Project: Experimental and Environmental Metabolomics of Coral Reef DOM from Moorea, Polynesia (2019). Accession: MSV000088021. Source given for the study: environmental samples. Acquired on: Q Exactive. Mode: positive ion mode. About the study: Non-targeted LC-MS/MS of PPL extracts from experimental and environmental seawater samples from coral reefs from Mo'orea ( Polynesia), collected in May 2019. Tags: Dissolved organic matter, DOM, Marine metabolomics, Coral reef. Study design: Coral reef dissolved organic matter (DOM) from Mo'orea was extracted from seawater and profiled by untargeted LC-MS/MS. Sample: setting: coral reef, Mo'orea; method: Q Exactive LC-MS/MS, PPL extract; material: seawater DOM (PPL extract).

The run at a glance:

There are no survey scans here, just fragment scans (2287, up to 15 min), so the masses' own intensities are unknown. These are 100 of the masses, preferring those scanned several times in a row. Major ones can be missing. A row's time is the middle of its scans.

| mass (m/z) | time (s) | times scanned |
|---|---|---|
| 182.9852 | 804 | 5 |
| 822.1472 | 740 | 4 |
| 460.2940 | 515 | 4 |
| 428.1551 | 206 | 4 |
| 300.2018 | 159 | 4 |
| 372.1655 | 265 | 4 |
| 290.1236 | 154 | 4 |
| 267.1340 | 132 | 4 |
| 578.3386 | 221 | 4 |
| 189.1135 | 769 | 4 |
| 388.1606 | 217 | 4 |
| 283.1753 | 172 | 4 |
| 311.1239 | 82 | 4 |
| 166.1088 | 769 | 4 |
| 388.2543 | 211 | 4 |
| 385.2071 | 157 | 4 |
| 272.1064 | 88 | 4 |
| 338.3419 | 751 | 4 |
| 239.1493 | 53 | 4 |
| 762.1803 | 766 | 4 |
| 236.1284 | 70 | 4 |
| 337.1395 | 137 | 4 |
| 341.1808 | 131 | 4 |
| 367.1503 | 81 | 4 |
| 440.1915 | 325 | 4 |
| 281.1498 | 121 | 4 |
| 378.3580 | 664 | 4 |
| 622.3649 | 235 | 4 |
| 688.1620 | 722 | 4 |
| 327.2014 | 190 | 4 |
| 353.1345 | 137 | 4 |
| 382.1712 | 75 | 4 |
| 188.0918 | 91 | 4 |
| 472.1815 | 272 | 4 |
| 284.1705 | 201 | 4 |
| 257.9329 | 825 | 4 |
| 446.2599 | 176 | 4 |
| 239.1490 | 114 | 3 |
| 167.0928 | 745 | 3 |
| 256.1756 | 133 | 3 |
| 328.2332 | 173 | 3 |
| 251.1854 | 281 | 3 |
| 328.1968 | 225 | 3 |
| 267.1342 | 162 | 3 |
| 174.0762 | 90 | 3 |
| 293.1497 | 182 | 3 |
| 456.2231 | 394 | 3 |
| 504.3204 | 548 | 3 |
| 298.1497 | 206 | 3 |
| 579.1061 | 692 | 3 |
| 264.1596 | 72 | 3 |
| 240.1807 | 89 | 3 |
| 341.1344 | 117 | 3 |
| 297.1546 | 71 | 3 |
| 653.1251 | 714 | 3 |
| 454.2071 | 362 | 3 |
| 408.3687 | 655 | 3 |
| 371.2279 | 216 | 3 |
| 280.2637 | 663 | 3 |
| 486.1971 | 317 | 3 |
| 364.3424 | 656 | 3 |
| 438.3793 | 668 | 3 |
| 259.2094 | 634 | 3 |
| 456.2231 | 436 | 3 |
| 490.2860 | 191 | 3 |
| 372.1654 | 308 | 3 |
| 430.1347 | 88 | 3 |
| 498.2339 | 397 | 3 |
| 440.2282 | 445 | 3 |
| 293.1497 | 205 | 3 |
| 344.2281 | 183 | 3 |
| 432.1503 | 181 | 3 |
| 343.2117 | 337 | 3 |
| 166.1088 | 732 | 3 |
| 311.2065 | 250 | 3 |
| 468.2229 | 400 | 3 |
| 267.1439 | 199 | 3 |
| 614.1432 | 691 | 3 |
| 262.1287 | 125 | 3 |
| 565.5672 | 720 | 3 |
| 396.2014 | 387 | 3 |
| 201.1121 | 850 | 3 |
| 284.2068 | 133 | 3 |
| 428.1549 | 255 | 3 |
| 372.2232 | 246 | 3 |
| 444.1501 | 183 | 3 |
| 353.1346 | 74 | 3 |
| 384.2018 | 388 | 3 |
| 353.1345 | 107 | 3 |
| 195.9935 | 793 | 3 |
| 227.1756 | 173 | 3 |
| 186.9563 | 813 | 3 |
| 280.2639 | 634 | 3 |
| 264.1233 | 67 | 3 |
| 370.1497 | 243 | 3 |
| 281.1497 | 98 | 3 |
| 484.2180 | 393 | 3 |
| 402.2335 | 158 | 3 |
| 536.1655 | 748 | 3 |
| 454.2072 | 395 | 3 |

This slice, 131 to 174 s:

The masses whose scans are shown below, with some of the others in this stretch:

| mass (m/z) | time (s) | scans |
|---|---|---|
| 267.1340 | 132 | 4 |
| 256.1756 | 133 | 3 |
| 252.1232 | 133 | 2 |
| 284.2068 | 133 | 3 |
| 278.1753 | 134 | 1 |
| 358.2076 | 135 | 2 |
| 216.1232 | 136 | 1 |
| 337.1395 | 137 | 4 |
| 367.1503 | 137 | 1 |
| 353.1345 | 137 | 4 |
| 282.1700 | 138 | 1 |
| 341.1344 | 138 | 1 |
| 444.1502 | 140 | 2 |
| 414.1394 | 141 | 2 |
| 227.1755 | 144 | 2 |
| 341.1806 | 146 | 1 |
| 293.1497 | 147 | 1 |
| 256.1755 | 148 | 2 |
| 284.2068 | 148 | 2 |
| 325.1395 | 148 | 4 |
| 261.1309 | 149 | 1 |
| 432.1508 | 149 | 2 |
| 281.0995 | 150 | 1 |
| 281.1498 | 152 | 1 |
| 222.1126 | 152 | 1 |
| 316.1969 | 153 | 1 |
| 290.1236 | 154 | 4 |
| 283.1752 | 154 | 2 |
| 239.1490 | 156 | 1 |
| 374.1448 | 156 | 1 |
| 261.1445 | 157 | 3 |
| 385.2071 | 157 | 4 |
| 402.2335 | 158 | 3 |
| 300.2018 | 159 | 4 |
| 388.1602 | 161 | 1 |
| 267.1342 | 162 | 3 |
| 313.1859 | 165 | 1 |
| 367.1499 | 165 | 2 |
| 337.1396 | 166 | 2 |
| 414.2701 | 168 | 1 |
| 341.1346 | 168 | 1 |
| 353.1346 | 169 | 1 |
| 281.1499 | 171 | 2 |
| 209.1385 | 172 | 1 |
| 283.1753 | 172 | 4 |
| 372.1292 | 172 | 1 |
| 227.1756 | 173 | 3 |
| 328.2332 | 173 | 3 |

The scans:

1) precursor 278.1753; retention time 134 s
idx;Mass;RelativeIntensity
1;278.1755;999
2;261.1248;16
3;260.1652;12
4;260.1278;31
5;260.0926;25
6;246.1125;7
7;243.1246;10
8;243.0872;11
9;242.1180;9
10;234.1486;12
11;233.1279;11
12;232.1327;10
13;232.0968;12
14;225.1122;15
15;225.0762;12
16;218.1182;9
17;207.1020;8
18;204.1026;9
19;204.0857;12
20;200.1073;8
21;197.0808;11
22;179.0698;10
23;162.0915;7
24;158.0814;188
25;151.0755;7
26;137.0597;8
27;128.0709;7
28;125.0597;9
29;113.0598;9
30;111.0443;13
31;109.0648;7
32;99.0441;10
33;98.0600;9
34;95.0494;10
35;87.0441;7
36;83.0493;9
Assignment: Tentative composition C16H24NO3+. (p = 0.77).
Annotated peaks:
278.1755 C16H24NO3+ (precursor)
260.1652 C16H22NO2+ (loss of H2O)
234.1486 C14H20NO2+ (loss of C2H4O)
232.1327 C14H18NO2+ (loss of C2H6O)
218.1182 C13H16NO2+ (loss of C3H8O)
207.1020 C12H15O3+ (loss of C4H9N)
204.1026 C12H14NO2+ (loss of C4H10O)
200.1073 C13H14NO+
179.0698 C10H11O3+ (loss of C6H13N)
158.0814 C7H12NO3+ (loss of C9H12)
125.0597 C7H9O2+ (loss of C9H15NO)
113.0598 C6H9O2+ (loss of C10H15NO)
111.0443 C6H7O2+ (loss of C10H17NO)
99.0441 C5H7O2+ (loss of C11H17NO)
98.0600 C5H8NO+ (loss of C11H16O2)
95.0494 C6H7O+ (loss of C10H17NO2)
83.0493 C5H7O+ (loss of C11H17NO2)

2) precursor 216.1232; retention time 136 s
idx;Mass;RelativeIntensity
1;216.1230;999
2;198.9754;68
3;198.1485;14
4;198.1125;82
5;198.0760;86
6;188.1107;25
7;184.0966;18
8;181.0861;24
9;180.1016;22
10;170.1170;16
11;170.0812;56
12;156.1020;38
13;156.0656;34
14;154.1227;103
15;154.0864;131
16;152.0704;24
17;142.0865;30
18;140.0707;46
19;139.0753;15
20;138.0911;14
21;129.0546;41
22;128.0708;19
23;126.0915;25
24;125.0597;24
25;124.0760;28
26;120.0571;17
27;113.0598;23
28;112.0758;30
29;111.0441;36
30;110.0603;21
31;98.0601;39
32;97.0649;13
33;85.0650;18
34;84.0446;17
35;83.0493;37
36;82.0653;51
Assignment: Likely formula C10H17NO4 ([M+H]+, ion C10H18NO4+). (p = 0.85).
Annotated peaks:
216.1230 C10H18NO4+ (precursor)
198.1125 C10H16NO3+ (loss of H2O)
184.0966 C9H14NO3+ (loss of CH4O)
181.0861 C10H13O3+ (loss of H2O + NH3)
180.1016 C10H14NO2+ (loss of 2 H2O)
170.1170 C9H16NO2+ (loss of CH2O2)
170.0812 C8H12NO3+ (loss of C2H6O)
156.1020 C8H14NO2+ (loss of C2H4O2)
156.0656 C7H10NO3+ (loss of C3H8O)
154.1227 C9H16NO+ (loss of CH2O3)
154.0864 C8H12NO2+ (loss of C2H6O2)
152.0704 C8H10NO2+
142.0865 C7H12NO2+ (loss of C3H6O2)
140.0707 C7H10NO2+ (loss of C3H8O2)
139.0753 C8H11O2+ (loss of C2H7NO2)
138.0911 C8H12NO+ (loss of C2H6O3)
129.0546 C6H9O3+ (loss of C4H9NO)
128.0708 C6H10NO2+ (loss of C4H8O2)
126.0915 C7H12NO+ (loss of C3H6O3)
125.0597 C7H9O2+ (loss of C3H9NO2)
124.0760 C7H10NO+ (loss of C3H8O3)
120.0571 C8H8O+•
113.0598 C6H9O2+ (loss of C4H9NO2)
112.0758 C6H10NO+ (loss of C4H8O3)
111.0441 C6H7O2+ (loss of C4H11NO2)
110.0603 C6H8NO+ (loss of C4H10O3)
98.0601 C5H8NO+ (loss of C5H10O3)
97.0649 C6H9O+ (loss of C4H9NO3)
85.0650 C5H9O+ (loss of C5H9NO3)
84.0446 C4H6NO+ (loss of C6H12O3)
83.0493 C5H7O+ (loss of C5H11NO3)
82.0653 C5H8N+ (loss of C5H10O4)

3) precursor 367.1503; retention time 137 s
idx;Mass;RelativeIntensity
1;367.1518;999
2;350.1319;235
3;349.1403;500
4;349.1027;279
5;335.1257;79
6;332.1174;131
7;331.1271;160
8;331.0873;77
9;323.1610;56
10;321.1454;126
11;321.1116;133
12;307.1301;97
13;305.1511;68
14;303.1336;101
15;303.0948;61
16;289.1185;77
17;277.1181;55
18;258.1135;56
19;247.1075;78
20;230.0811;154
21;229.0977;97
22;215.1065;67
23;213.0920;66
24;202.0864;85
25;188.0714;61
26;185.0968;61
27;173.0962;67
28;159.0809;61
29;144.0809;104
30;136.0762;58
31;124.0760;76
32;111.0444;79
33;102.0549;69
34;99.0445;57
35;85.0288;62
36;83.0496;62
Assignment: Tentatively Tryptophan 2-C-mannoside, NC(Cc1c(C2OC(CO)C(O)C(O)C2O)[nH]c2ccccc12)C(=O)O (C17H22N2O7, [M+H]+). A better scan would help confirm this. (p = 0.56).
Annotated peaks:
367.1518 C17H23N2O7+ (precursor)
349.1403 C17H21N2O6+ (loss of H2O)
323.1610 C16H23N2O5+ (loss of CO2)
321.1454 C16H21N2O5+ (loss of CH2O2)
307.1301 C15H19N2O5+ (loss of C2H4O2)
303.1336 C16H19N2O4+ (loss of CH2O2 + H2O)
289.1185 C15H17N2O4+ (loss of C2H6O3)
277.1181 C14H17N2O4+ (loss of C3H6O3)
258.1135 C15H16NO3+ (loss of C2H7NO4)
247.1075 C13H15N2O3+ (loss of C4H8O4)
230.0811 C13H12NO3+ (loss of C4H11NO4)
229.0977 C13H13N2O2+ (loss of C4H10O5)
215.1065 C14H15O2+ (loss of C3H8N2O5)
213.0920 C14H13O2+ (loss of C3H10N2O5)
202.0864 C12H12NO2+ (loss of C5H11NO5)
188.0714 C11H10NO2+ (loss of C6H13NO5)
185.0968 C13H13O+ (loss of C4H10N2O6)
173.0962 C12H13O+ (loss of C5H10N2O6)
159.0809 C11H11O+
144.0809 C10H10N+
136.0762 C8H10NO+
124.0760 C7H10NO+
111.0444 C6H7O2+
102.0549 C4H8NO2+
99.0445 C5H7O2+
85.0288 C4H5O2+
83.0496 C5H7O+
Candidates for C17H22N2O7 [M+H]+, with the chance of each:
56% Tryptophan 2-C-mannoside, NC(Cc1c(C2OC(CO)C(O)C(O)C2O)[nH]c2ccccc12)C(=O)O
9% O=C(O)C1Cc2c([nH]c3ccccc23)C(C(O)C(O)C(O)C(O)CO)N1
5% 1-beta-D-Glucopyranosyl-L-tryptophan, NC(Cc1cn(C2OC(CO)C(O)C(O)C2O)c2ccccc12)C(=O)O
30% not listed

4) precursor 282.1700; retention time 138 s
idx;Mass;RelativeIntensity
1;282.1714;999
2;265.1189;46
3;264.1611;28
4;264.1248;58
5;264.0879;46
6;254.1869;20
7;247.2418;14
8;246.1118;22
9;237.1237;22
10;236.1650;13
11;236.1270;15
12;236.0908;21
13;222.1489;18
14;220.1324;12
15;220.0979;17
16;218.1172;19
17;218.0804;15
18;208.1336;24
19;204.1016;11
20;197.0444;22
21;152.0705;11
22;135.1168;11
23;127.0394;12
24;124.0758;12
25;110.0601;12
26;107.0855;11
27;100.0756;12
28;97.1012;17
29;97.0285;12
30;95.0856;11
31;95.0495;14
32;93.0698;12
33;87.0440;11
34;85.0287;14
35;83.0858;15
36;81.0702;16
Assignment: Tentative composition C15H24NO4+. (p = 0.85).
Annotated peaks:
282.1714 C15H24NO4+ (precursor)
236.1650 C14H22NO2+ (loss of CH2O2)
222.1489 C13H20NO2+ (loss of C2H4O2)
220.0979 C12H14NO3+
218.1172 C13H16NO2+
208.1336 C12H18NO2+ (loss of C3H6O2)
204.1016 C12H14NO2+
152.0705 C8H10NO2+ (loss of C7H14O2)
135.1168 C10H15+ (loss of C5H9NO4)
127.0394 C6H7O3+ (loss of C9H17NO)
124.0758 C7H10NO+ (loss of C8H14O3)
110.0601 C6H8NO+ (loss of C9H16O3)
107.0855 C8H11+ (loss of C7H13NO4)
100.0756 C5H10NO+ (loss of C10H14O3)
97.1012 C7H13+ (loss of C8H11NO4)
97.0285 C5H5O2+ (loss of C10H19NO2)
95.0856 C7H11+ (loss of C8H13NO4)
95.0495 C6H7O+ (loss of C9H17NO3)
93.0698 C7H9+ (loss of C8H15NO4)
87.0440 C4H7O2+ (loss of C11H17NO2)
85.0287 C4H5O2+ (loss of C11H19NO2)
83.0858 C6H11+ (loss of C9H13NO4)
81.0702 C6H9+

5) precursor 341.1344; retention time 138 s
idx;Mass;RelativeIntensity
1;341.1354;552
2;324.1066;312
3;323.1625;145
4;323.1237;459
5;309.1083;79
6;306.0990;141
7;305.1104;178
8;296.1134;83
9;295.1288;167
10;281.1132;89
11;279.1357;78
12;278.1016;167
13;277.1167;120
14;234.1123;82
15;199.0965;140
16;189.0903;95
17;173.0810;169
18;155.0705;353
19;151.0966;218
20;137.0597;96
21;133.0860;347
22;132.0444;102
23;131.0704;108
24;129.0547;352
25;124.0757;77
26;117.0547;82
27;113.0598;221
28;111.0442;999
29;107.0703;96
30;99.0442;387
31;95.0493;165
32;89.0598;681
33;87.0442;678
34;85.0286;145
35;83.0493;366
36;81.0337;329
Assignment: Composition C15H21N2O7+; not identified further. (p = 0.98).
Annotated peaks:
341.1354 C15H21N2O7+ (precursor)
323.1237 C15H19N2O6+ (loss of H2O)
309.1083 C14H17N2O6+ (loss of CH4O)
296.1134 C14H18NO6+ (loss of CH3NO)
295.1288 C14H19N2O5+ (loss of CH2O2)
281.1132 C13H17N2O5+ (loss of C2H4O2)
278.1016 C14H16NO5+ (loss of CH5NO2)
234.1123 C13H16NO3+ (loss of C2H5NO4)
199.0965 C10H15O4+ (loss of C5H6N2O3)
189.0903 C12H13O2+ (loss of C3H8N2O5)
173.0810 C8H13O4+ (loss of C7H8N2O3)
155.0705 C8H11O3+ (loss of C7H10N2O4)
151.0966 C6H15O4+ (loss of C9H6N2O3)
137.0597 C8H9O2+
133.0860 C6H13O3+
132.0444 C8H6NO+
131.0704 C6H11O3+
129.0547 C6H9O3+
124.0757 C7H10NO+
117.0547 C5H9O3+
113.0598 C6H9O2+
111.0442 C6H7O2+
107.0703 C4H11O3+
99.0442 C5H7O2+
95.0493 C6H7O+
89.0598 C4H9O2+
87.0442 C4H7O2+
85.0286 C4H5O2+
83.0493 C5H7O+
81.0337 C5H5O+

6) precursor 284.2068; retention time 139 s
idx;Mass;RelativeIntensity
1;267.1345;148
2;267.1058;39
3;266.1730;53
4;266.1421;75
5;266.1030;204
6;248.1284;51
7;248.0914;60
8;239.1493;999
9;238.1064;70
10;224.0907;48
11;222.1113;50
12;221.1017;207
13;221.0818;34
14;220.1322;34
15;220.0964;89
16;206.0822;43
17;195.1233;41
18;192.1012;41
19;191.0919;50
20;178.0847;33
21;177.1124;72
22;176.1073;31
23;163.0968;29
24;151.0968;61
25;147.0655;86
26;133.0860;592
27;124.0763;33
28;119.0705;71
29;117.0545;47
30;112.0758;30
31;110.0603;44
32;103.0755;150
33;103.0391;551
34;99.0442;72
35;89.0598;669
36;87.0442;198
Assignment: Likely formula C12H26O6 ([M+NH4]+, ion C12H30NO6+). (p = 0.90).
Annotated peaks:
239.1493 C10H23O6+ (loss of C2H7N)
195.1233 C8H19O5+ (loss of C4H11NO)
151.0968 C6H15O4+ (loss of C6H15NO2)
147.0655 C6H11O4+
133.0860 C6H13O3+
119.0705 C5H11O3+
117.0545 C5H9O3+
103.0755 C5H11O2+
103.0391 C4H7O3+
99.0442 C5H7O2+
89.0598 C4H9O2+
87.0442 C4H7O2+

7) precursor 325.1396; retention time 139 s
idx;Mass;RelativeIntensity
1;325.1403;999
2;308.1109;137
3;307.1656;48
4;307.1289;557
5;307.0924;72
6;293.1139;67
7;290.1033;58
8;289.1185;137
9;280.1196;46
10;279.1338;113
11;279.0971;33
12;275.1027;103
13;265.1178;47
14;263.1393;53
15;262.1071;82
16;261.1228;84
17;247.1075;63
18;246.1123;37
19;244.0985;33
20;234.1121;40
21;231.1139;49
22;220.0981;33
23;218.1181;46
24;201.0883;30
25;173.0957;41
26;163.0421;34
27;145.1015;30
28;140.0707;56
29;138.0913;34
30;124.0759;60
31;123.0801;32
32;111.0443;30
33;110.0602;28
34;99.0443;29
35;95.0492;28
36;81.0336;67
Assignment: Composition C15H21N2O6+; not identified further. (p = 0.99).
Annotated peaks:
325.1403 C15H21N2O6+ (precursor)
307.1289 C15H19N2O5+ (loss of H2O)
293.1139 C14H17N2O5+ (loss of CH4O)
290.1033 C15H16NO5+ (loss of H2O + NH3)
289.1185 C15H17N2O4+ (loss of 2 H2O)
279.1338 C14H19N2O4+ (loss of CH2O2)
279.0971 C13H15N2O5+ (loss of C2H6O)
275.1027 C14H15N2O4+
265.1178 C13H17N2O4+ (loss of C2H4O2)
263.1393 C14H19N2O3+ (loss of CH2O3)
262.1071 C14H16NO4+ (loss of CH5NO2)
261.1228 C14H17N2O3+ (loss of CH2O2 + H2O)
247.1075 C13H15N2O3+ (loss of C2H6O3)
246.1123 C14H16NO3+ (loss of CH5NO3)
234.1121 C13H16NO3+ (loss of C2H5NO3)
231.1139 C13H15N2O2+ (loss of C2H6O4)
218.1181 C13H16NO2+ (loss of C2H5NO4)
173.0957 C12H13O+ (loss of C3H8N2O5)
145.1015 C11H13+ (loss of C4H8N2O6)
140.0707 C7H10NO2+ (loss of C8H11NO4)
138.0913 C8H12NO+ (loss of C7H9NO5)
124.0759 C7H10NO+
123.0801 C8H11O+
111.0443 C6H7O2+
110.0602 C6H8NO+
99.0443 C5H7O2+
95.0492 C6H7O+
81.0336 C5H5O+

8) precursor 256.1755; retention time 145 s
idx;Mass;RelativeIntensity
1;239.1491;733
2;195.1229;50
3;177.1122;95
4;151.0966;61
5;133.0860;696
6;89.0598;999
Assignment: C10H22O6, seen as [M+NH4]+; assigned to pentaethylene glycol, OCCOCCOCCOCCOCCO. (p = 0.91).
Annotated peaks:
239.1491 C10H23O6+ (loss of NH3)
195.1229 C8H19O5+ (loss of C2H7NO)
177.1122 C8H17O4+
151.0966 C6H15O4+ (loss of C4H11NO2)
133.0860 C6H13O3+
89.0598 C4H9O2+
Candidates for C10H22O6 [M+NH4]+, with the chance of each:
91% pentaethylene glycol, OCCOCCOCCOCCOCCO
9% not listed

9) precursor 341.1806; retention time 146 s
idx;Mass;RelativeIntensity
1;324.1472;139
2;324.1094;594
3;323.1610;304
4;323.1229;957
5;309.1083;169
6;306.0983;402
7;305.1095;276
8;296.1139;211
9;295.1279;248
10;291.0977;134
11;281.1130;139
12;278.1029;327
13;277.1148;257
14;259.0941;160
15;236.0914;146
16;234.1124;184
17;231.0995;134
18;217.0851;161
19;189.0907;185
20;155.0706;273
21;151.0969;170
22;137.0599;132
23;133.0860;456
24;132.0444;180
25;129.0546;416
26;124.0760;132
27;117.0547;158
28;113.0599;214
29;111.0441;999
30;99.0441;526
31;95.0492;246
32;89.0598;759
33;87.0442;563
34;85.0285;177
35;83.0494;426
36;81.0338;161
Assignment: Low-mass fragments fit 151.0969 C6H15O4+, 133.0860 C6H13O3+, 129.0546 C6H9O3+, 124.0760 C7H10NO+, 117.0547 C5H9O3+, 113.0599 C6H9O2+, 111.0441 C6H7O2+, 99.0441 C5H7O2+, 95.0492 C6H7O+, 89.0598 C4H9O2+, 87.0442 C4H7O2+, 85.0285 C4H5O2+, 83.0494 C5H7O+, 81.0338 C5H5O+. Often a marker: 133.0860 (polyethylene glycol unit), 89.0598 (polyethylene glycol unit); isomers are possible.

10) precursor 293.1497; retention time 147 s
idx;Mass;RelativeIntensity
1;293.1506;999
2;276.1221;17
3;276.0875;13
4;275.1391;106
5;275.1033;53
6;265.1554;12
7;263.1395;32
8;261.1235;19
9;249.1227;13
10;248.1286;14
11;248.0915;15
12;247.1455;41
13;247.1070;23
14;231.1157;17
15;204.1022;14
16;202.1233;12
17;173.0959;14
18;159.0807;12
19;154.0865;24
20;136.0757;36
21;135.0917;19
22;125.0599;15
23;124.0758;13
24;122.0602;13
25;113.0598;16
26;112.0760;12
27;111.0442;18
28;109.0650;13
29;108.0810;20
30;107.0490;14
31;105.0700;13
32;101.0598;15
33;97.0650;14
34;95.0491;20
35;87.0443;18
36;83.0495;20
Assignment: Tentative composition C15H21N2O4+. (p = 0.75).
Annotated peaks:
293.1506 C15H21N2O4+ (precursor)
275.1391 C15H19N2O3+ (loss of H2O)
265.1554 C14H21N2O3+ (loss of CO)
263.1395 C14H19N2O3+ (loss of CH2O)
261.1235 C14H17N2O3+ (loss of CH4O)
249.1227 C13H17N2O3+ (loss of C2H4O)
248.1286 C14H18NO3+ (loss of CH3NO)
248.0915 C13H14NO4+ (loss of C2H7N)
247.1070 C13H15N2O3+ (loss of C2H6O)
204.1022 C12H14NO2+ (loss of C3H7NO2)
202.1233 C13H16NO+ (loss of C2H5NO3)
173.0959 C12H13O+ (loss of C3H8N2O3)
159.0807 C11H11O+ (loss of C4H10N2O3)
154.0865 C8H12NO2+ (loss of C7H9NO2)
136.0757 C8H10NO+ (loss of C7H11NO3)
135.0917 C8H11N2+ (loss of C7H10O4)
125.0599 C7H9O2+ (loss of C8H12N2O2)
124.0758 C7H10NO+ (loss of C8H11NO3)
122.0602 C7H8NO+ (loss of C8H13NO3)
113.0598 C6H9O2+ (loss of C9H12N2O2)
112.0760 C6H10NO+ (loss of C9H11NO3)
111.0442 C6H7O2+ (loss of C9H14N2O2)
109.0650 C7H9O+ (loss of C8H12N2O3)
108.0810 C7H10N+ (loss of C8H11NO4)
107.0490 C7H7O+ (loss of C8H14N2O3)
105.0700 C8H9+ (loss of C7H12N2O4)
101.0598 C5H9O2+ (loss of C10H12N2O2)
97.0650 C6H9O+ (loss of C9H12N2O3)
95.0491 C6H7O+ (loss of C9H14N2O3)
87.0443 C4H7O2+
83.0495 C5H7O+

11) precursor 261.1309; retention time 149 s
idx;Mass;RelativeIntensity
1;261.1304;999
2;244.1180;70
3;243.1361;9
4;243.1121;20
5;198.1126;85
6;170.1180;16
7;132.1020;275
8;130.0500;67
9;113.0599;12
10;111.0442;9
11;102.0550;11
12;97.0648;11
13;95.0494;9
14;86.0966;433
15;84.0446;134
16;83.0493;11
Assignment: Appears at about the same time as scan 8, and the two masses fit one molecule, C10H22O6, as [M+NH4]+ there and [M+Na]+ here. Going by this scan only: Low-mass fragments fit 132.1020 C6H14NO2+, 86.0966 C5H12N+, 84.0446 C4H6NO+. Often a marker: 86.0966 (leucine or isoleucine immonium), 84.0446 (glutamate or glutamine fragment); isomers are possible.

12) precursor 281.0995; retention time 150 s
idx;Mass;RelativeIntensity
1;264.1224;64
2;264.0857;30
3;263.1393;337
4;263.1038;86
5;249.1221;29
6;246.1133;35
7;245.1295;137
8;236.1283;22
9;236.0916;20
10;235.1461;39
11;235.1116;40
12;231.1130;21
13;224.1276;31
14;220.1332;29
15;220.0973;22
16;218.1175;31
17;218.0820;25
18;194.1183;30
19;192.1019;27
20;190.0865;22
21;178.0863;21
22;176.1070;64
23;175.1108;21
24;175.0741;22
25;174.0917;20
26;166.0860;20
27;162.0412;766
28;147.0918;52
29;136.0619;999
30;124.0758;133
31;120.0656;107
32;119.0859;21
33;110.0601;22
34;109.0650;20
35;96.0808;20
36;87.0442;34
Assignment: Tentative composition C12H18NaO6+. Another ion of the same compound would help confirm this. Much of the strong signal is not assigned to this ion.

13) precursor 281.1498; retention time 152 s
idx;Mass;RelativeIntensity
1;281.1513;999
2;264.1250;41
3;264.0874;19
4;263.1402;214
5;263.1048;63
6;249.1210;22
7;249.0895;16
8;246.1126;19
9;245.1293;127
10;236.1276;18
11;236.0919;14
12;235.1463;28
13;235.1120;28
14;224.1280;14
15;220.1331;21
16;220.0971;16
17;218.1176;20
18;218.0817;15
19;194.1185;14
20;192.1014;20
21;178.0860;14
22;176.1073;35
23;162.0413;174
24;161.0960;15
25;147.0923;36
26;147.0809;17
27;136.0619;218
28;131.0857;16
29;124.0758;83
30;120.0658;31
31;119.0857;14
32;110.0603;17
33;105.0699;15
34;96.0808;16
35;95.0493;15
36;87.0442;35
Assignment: Tentative composition C14H21N2O4+. (p = 0.57).
Annotated peaks:
281.1513 C14H21N2O4+ (precursor)
263.1402 C14H19N2O3+ (loss of H2O)
246.1126 C14H16NO3+ (loss of H2O + NH3)
245.1293 C14H17N2O2+ (loss of 2 H2O)
236.1276 C13H18NO3+ (loss of CH3NO)
236.0919 C12H14NO4+ (loss of C2H7N)
224.1280 C12H18NO3+ (loss of C2H3NO)
220.1331 C13H18NO2+ (loss of CH3NO2)
220.0971 C12H14NO3+ (loss of C2H7NO)
218.1176 C13H16NO2+ (loss of CH5NO2)
218.0817 C12H12NO3+
194.1185 C11H16NO2+ (loss of C3H5NO2)
192.1014 C11H14NO2+ (loss of C3H7NO2)
178.0860 C10H12NO2+ (loss of C4H9NO2)
176.1073 C11H14NO+ (loss of C3H7NO3)
161.0960 C11H13O+ (loss of C3H8N2O3)
147.0923 C9H11N2+ (loss of C5H10O4)
147.0809 C10H11O+ (loss of C4H10N2O3)
131.0857 C10H11+ (loss of C4H10N2O4)
124.0758 C7H10NO+ (loss of C7H11NO3)
120.0658 C4H10NO3+ (loss of C10H11NO)
119.0857 C9H11+ (loss of C5H10N2O4)
110.0603 C6H8NO+ (loss of C8H13NO3)
105.0699 C8H9+ (loss of C6H12N2O4)
96.0808 C6H10N+ (loss of C8H11NO4)
95.0493 C6H7O+ (loss of C8H14N2O3)
87.0442 C4H7O2+ (loss of C10H14N2O2)

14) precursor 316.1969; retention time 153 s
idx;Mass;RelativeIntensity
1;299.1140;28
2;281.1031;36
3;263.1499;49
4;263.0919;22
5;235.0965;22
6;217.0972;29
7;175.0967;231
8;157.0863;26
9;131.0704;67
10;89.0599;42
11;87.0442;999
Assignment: Tentative composition C12H30NO8+. (p = 0.66).
Annotated peaks:
263.1499 C12H23O6+ (loss of 2 H2O + NH3)
131.0704 C6H11O3+
89.0599 C4H9O2+
87.0442 C4H7O2+

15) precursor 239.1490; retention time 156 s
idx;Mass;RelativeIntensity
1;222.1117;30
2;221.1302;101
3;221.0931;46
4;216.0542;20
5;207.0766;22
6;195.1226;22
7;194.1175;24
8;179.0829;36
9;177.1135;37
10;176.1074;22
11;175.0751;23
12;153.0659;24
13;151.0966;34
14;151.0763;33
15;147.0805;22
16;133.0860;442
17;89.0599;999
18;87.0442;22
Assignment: Likely formula C10H22O6 ([M+H]+, ion C10H23O6+). (p = 0.93). Class: Organooxygen compounds. A better scan would help confirm this.
Annotated peaks:
133.0860 C6H13O3+ (loss of C4H10O3)
89.0599 C4H9O2+ (loss of C6H14O4)

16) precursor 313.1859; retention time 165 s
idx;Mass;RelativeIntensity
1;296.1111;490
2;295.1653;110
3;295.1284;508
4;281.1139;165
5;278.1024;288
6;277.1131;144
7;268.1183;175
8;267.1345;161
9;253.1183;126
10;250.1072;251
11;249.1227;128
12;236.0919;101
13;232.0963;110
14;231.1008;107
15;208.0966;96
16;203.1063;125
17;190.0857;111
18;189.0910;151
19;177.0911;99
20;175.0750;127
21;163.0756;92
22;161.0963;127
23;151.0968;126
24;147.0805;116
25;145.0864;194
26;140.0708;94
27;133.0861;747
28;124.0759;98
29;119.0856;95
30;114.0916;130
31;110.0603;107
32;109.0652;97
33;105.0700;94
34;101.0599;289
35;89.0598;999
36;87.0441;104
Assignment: Low-mass fragments fit 151.0968 C6H15O4+, 140.0708 C7H10NO2+, 133.0861 C6H13O3+, 124.0759 C7H10NO+, 114.0916 C6H12NO+, 110.0603 C6H8NO+, 109.0652 C7H9O+, 105.0700 C8H9+, 101.0599 C5H9O2+, 89.0598 C4H9O2+, 87.0441 C4H7O2+. Often a marker: 133.0861 (polyethylene glycol unit), 89.0598 (polyethylene glycol unit); isomers are possible.

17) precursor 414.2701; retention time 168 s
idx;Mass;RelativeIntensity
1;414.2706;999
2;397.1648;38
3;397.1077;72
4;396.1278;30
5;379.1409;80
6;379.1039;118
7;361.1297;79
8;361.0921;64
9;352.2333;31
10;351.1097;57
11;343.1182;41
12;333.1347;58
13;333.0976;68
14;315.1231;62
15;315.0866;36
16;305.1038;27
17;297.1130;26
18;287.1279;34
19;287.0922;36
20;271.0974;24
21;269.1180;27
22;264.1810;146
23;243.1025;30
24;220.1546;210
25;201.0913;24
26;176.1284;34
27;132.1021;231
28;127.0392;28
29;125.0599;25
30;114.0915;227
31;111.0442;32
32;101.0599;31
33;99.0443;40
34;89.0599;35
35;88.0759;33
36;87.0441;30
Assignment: Low-mass fragments fit 132.1021 C6H14NO2+, 127.0392 C6H7O3+, 125.0599 C7H9O2+, 114.0915 C6H12NO+, 111.0442 C6H7O2+, 101.0599 C5H9O2+, 99.0443 C5H7O2+, 89.0599 C4H9O2+, 88.0759 C4H10NO+, 87.0441 C4H7O2+. Often a marker: 89.0599 (polyethylene glycol unit); isomers are possible. Ranked ion formulas (unconfirmed): C18H40NO9+ 0.19.

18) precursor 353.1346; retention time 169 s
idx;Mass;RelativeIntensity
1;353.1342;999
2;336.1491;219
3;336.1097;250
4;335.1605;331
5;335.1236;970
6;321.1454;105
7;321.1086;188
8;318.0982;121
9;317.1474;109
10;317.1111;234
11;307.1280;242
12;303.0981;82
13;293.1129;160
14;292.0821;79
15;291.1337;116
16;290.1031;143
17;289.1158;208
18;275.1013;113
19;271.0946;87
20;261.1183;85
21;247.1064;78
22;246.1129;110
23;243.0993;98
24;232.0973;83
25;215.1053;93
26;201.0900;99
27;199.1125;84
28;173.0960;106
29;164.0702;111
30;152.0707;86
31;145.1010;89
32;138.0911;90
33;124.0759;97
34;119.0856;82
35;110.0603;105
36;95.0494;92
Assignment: Tentative composition C16H21N2O7+. A better scan would help confirm this. (p = 0.87).
Annotated peaks:
353.1342 C16H21N2O7+ (precursor)
335.1236 C16H19N2O6+ (loss of H2O)
321.1086 C15H17N2O6+ (loss of CH4O)
318.0982 C16H16NO6+ (loss of H2O + NH3)
307.1280 C15H19N2O5+ (loss of CH2O2)
303.0981 C15H15N2O5+
293.1129 C14H17N2O5+ (loss of C2H4O2)
292.0821 C14H14NO6+ (loss of C2H7NO)
291.1337 C15H19N2O4+ (loss of CH2O3)
290.1031 C15H16NO5+ (loss of CH5NO2)
289.1158 C12H19NO7+•
246.1129 C14H16NO3+ (loss of C2H5NO4)
232.0973 C13H14NO3+ (loss of C3H7NO4)
199.1125 C14H15O+ (loss of C2H6N2O6)
173.0960 C12H13O+ (loss of C4H8N2O6)
164.0702 C9H10NO2+ (loss of C7H11NO5)
152.0707 C8H10NO2+
145.1010 C11H13+
138.0911 C8H12NO+
124.0759 C7H10NO+
119.0856 C9H11+
110.0603 C6H8NO+
95.0494 C6H7O+

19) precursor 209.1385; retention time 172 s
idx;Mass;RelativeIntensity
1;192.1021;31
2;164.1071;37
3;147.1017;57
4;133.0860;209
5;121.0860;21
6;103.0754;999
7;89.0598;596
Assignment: [M+H]+ of C9H20O5, probably COCCOCCOCCOCCO. (p = 0.82). Class: Organooxygen compounds.
Annotated peaks:
147.1017 C7H15O3+ (loss of C2H6O2)
133.0860 C6H13O3+ (loss of C3H8O2)
103.0754 C5H11O2+ (loss of C4H10O3)
89.0598 C4H9O2+ (loss of C5H12O3)
Candidates for C9H20O5 [M+H]+, with the chance of each:
82% COCCOCCOCCOCCO
18% not listed

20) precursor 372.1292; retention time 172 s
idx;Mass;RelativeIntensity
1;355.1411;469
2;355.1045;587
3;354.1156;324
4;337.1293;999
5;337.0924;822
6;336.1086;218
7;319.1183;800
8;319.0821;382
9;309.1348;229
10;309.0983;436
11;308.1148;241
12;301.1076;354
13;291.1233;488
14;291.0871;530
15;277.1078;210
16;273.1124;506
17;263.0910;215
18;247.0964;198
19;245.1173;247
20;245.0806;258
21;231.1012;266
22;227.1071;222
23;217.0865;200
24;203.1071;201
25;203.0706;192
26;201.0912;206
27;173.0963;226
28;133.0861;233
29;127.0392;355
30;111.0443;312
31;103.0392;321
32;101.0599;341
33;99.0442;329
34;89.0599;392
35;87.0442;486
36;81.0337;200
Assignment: Composition C16H22NO9+; not identified further. (p = 1.00).
Annotated peaks:
337.0924 C16H17O8+ (loss of H2O + NH3)
336.1086 C16H18NO7+ (loss of 2 H2O)
319.0821 C16H15O7+ (loss of 2 H2O + NH3)
309.0983 C15H17O7+ (loss of CH5NO2)
291.0871 C15H15O6+
277.1078 C15H17O5+ (loss of CH5NO4)
263.0910 C14H15O5+ (loss of C2H7NO4)
247.0964 C14H15O4+ (loss of C2H7NO5)
245.1173 C15H17O3+ (loss of CH5NO6)
245.0806 C14H13O4+
231.1012 C14H15O3+ (loss of C2H7NO6)
227.1071 C15H15O2+
217.0865 C13H13O3+ (loss of C3H9NO6)
203.1071 C13H15O2+ (loss of C3H7NO7)
203.0706 C12H11O3+ (loss of C4H11NO6)
201.0912 C13H13O2+ (loss of C3H9NO7)
173.0963 C12H13O+ (loss of C4H9NO8)
133.0861 C6H13O3+
127.0392 C6H7O3+
111.0443 C6H7O2+
103.0392 C4H7O3+
101.0599 C5H9O2+
99.0442 C5H7O2+
89.0599 C4H9O2+
87.0442 C4H7O2+
81.0337 C5H5O+

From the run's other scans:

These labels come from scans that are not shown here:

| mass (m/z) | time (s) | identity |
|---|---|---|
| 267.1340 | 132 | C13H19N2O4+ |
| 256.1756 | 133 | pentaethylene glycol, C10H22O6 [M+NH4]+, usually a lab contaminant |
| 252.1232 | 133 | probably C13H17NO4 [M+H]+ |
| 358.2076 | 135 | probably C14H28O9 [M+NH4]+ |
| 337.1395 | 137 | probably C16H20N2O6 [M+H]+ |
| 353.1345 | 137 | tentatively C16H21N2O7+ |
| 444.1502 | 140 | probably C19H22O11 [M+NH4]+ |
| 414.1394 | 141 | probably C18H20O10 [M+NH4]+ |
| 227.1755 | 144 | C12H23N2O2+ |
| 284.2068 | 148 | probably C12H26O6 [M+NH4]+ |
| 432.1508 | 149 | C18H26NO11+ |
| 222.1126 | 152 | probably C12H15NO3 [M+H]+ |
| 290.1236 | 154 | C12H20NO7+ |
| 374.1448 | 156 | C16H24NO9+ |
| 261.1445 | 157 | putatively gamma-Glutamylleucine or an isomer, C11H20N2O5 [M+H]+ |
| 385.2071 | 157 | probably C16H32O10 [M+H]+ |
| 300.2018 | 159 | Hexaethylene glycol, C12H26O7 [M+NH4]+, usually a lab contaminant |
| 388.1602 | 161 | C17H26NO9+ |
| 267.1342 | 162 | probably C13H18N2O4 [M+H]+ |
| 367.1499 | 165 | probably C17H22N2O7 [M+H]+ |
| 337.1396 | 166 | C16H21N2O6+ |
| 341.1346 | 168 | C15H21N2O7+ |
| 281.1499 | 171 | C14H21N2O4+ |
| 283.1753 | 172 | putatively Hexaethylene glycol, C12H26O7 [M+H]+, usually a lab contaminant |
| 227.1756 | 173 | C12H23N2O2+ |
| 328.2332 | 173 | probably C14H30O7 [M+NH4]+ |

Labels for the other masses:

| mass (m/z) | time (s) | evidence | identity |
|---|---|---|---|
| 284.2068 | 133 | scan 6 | probably C12H26O6 [M+NH4]+ |
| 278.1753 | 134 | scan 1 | tentatively C16H24NO3+ |
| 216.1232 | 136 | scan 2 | probably C10H17NO4 [M+H]+ |
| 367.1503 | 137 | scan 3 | tentatively Tryptophan 2-C-mannoside, C17H22N2O7 [M+H]+ |
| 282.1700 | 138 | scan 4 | tentatively C15H24NO4+ |
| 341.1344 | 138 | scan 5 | C15H21N2O7+ |
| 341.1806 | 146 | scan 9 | not assigned |
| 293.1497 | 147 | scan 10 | tentatively C15H21N2O4+ |
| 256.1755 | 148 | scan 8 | pentaethylene glycol, C10H22O6 [M+NH4]+, usually a lab contaminant |
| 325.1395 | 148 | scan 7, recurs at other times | C15H21N2O6+ (perhaps background, or a peak's tail) |
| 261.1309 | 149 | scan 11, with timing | probably [M+Na]+ of the molecule that gives 256.1755 (pentaethylene glycol), usually a lab contaminant |
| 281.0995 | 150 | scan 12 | tentatively C12H18NaO6+ (the spectrum may be mixed) |
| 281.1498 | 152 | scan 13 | tentatively C14H21N2O4+ |
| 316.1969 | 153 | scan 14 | tentatively C12H30NO8+ |
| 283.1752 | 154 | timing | probably [M+H]+ of the molecule that gives 300.2018 (Hexaethylene glycol), usually a lab contaminant |
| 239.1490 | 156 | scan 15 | probably C10H22O6 [M+H]+, in a PEG-type series, so probably a contaminant |
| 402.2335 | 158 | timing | probably [M+NH4]+ of the molecule that gives 385.2071 (C16H32O10) |
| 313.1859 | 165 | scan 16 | not assigned |
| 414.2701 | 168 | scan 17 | not assigned |
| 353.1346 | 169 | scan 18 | tentatively C16H21N2O7+ |
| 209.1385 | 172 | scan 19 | likely COCCOCCOCCOCCO, C9H20O5 [M+H]+, usually a lab contaminant |
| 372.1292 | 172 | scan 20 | C16H22NO9+ |

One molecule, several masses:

- At 148 s, 2 masses probably come from one molecule, pentaethylene glycol (C10H22O6), usually a lab contaminant: 256.1755 [M+NH4]+ and 261.1309 [M+Na]+.
- At 157 s, 2 masses probably come from one molecule, C16H32O10: 385.2071 [M+H]+ and 402.2335 [M+NH4]+.
- At 159 s, 2 masses probably come from one molecule, Hexaethylene glycol (C12H26O7), usually a lab contaminant: 300.2018 [M+NH4]+ and 283.1752 [M+H]+.